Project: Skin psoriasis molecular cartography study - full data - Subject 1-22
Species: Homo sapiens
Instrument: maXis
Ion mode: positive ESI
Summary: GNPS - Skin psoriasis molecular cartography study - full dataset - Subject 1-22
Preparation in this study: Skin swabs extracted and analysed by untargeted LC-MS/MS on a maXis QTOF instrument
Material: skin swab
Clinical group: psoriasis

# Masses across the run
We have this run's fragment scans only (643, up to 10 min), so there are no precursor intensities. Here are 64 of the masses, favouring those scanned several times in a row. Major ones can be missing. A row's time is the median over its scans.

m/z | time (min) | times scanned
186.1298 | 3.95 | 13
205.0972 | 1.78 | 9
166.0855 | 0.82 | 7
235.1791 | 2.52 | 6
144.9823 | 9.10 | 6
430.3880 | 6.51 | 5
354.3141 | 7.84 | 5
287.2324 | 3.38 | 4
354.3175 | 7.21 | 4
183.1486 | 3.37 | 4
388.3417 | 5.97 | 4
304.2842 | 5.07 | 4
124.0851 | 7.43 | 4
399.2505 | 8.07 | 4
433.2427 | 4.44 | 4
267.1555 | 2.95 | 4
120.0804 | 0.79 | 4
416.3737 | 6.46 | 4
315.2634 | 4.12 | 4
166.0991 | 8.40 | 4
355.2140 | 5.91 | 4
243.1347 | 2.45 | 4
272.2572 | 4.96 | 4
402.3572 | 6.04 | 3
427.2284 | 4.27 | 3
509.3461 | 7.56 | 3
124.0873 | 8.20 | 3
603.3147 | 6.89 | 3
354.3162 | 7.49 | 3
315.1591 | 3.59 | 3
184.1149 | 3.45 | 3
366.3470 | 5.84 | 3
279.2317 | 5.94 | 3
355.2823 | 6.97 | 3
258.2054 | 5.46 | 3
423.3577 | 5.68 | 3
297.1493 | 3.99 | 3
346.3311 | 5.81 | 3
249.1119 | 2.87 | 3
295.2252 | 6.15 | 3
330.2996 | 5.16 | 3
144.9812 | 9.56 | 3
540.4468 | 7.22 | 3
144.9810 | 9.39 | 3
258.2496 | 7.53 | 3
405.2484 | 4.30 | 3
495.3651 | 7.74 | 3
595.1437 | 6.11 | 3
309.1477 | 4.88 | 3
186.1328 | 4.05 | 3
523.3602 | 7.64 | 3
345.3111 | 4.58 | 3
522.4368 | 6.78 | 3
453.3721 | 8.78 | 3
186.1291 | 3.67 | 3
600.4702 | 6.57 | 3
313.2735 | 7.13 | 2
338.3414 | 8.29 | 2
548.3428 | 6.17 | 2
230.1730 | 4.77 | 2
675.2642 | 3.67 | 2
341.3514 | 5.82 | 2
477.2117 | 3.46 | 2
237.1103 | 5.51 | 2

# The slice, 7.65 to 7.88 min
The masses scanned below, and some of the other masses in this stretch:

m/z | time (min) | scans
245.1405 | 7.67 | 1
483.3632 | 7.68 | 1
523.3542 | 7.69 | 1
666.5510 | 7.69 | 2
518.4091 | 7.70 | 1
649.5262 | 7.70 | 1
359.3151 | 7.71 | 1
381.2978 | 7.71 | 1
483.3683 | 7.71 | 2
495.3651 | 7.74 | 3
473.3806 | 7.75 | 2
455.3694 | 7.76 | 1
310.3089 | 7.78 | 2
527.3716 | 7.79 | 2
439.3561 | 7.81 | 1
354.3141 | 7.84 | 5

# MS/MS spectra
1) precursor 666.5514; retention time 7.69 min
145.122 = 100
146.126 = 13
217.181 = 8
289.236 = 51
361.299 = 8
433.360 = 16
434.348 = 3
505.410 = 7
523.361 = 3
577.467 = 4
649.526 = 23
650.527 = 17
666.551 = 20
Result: C36H76NO9+; most likely C36H72O9 as [M+NH4]+. No structure assigned. Estimated probability 0.75.
Annotated peaks:
m/z 145.122 C8H17O2+
m/z 217.181 C12H25O3+
m/z 289.236 C16H33O4+
m/z 505.410 C28H57O7+
m/z 649.526 C36H73O9+ (NH3 lost)
m/z 666.551 C36H76NO9+ precursor
Candidates for C36H72O9 [M+NH4]+, with the chance of each:
1,6,11,16,21,26,31,36,41-nonaoxacyclopentatetracontane, C1CCOCCCCOCCCCOCCCCOCCCCOCCCCOCCCCOCCCCOCCCCOC1 0.17
something else 0.83

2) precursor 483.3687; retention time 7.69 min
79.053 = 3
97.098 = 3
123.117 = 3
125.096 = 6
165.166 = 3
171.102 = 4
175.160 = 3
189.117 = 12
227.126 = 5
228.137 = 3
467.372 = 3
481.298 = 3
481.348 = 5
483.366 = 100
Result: Composition C28H51O6+; not identified further. Possibly formed in the source.

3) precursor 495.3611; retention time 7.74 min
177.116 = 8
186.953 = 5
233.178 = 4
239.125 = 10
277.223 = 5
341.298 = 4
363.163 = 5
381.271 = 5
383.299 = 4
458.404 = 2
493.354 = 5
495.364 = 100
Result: Tentative composition C27H52NaO6+. This ion alone may not settle the call.

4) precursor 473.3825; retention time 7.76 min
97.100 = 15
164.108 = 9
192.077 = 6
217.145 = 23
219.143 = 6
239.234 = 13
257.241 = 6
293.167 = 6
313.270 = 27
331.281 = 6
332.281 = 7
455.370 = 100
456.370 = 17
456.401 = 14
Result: Tentative composition C27H53O6+.
Annotated peaks:
m/z 97.100 C7H13+
m/z 331.281 C19H39O4+
m/z 455.370 C27H51O5+ (H2O lost)

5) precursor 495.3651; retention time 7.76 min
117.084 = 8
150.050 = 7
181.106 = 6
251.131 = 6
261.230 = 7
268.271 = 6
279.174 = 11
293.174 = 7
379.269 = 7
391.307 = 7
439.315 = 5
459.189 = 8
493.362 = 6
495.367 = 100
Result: Composition C27H52NaO6+; not identified further. This ion alone may not settle the call.

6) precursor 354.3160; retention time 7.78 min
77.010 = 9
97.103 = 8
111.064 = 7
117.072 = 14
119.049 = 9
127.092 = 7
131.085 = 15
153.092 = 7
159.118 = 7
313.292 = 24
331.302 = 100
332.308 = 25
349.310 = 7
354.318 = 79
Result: Fragments with one fitting formula: 153.092 C9H13O2+, 131.085 C10H11+.

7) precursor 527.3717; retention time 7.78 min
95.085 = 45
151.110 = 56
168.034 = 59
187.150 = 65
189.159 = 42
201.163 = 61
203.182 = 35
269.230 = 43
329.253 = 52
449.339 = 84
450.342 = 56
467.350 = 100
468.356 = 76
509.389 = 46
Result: Composition C33H51O5+; not identified further. This scan alone may not settle the call. Much of the strong signal is not assigned to this ion.

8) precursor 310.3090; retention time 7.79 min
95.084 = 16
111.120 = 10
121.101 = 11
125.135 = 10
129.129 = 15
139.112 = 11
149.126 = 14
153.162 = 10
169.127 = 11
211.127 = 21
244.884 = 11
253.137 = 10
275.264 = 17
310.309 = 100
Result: Tentative composition C20H40NO+. This scan alone may not settle the call.

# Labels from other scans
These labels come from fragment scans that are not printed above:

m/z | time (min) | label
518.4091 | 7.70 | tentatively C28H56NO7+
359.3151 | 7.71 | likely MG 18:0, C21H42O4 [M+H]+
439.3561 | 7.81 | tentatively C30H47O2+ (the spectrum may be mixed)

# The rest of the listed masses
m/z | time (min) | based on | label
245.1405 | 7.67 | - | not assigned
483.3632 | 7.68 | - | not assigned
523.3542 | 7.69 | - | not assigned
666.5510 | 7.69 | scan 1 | probably C36H72O9 [M+NH4]+
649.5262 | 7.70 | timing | probably [M+H]+ of the molecule that gives 666.5510 (C36H72O9)
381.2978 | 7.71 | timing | probably [M+Na]+ of the molecule that gives 359.3151 (likely MG 18:0)
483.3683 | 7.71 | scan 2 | probably C28H51O6+
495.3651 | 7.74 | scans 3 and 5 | tentatively C27H52NaO6+
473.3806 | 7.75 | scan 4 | tentatively C27H53O6+
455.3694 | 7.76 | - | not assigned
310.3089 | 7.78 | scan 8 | tentatively C20H40NO+
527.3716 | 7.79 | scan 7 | probably C33H51O5+ (the spectrum may be mixed)
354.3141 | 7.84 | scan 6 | not assigned

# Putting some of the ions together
- At 7.69 min, 2 masses probably come from one molecule, C36H72O9: 666.5510 [M+NH4]+ and 649.5262 [M+H]+.
- At 7.71 min, 2 masses probably come from one molecule, likely MG 18:0 (C21H42O4): 359.3151 [M+H]+ and 381.2978 [M+Na]+.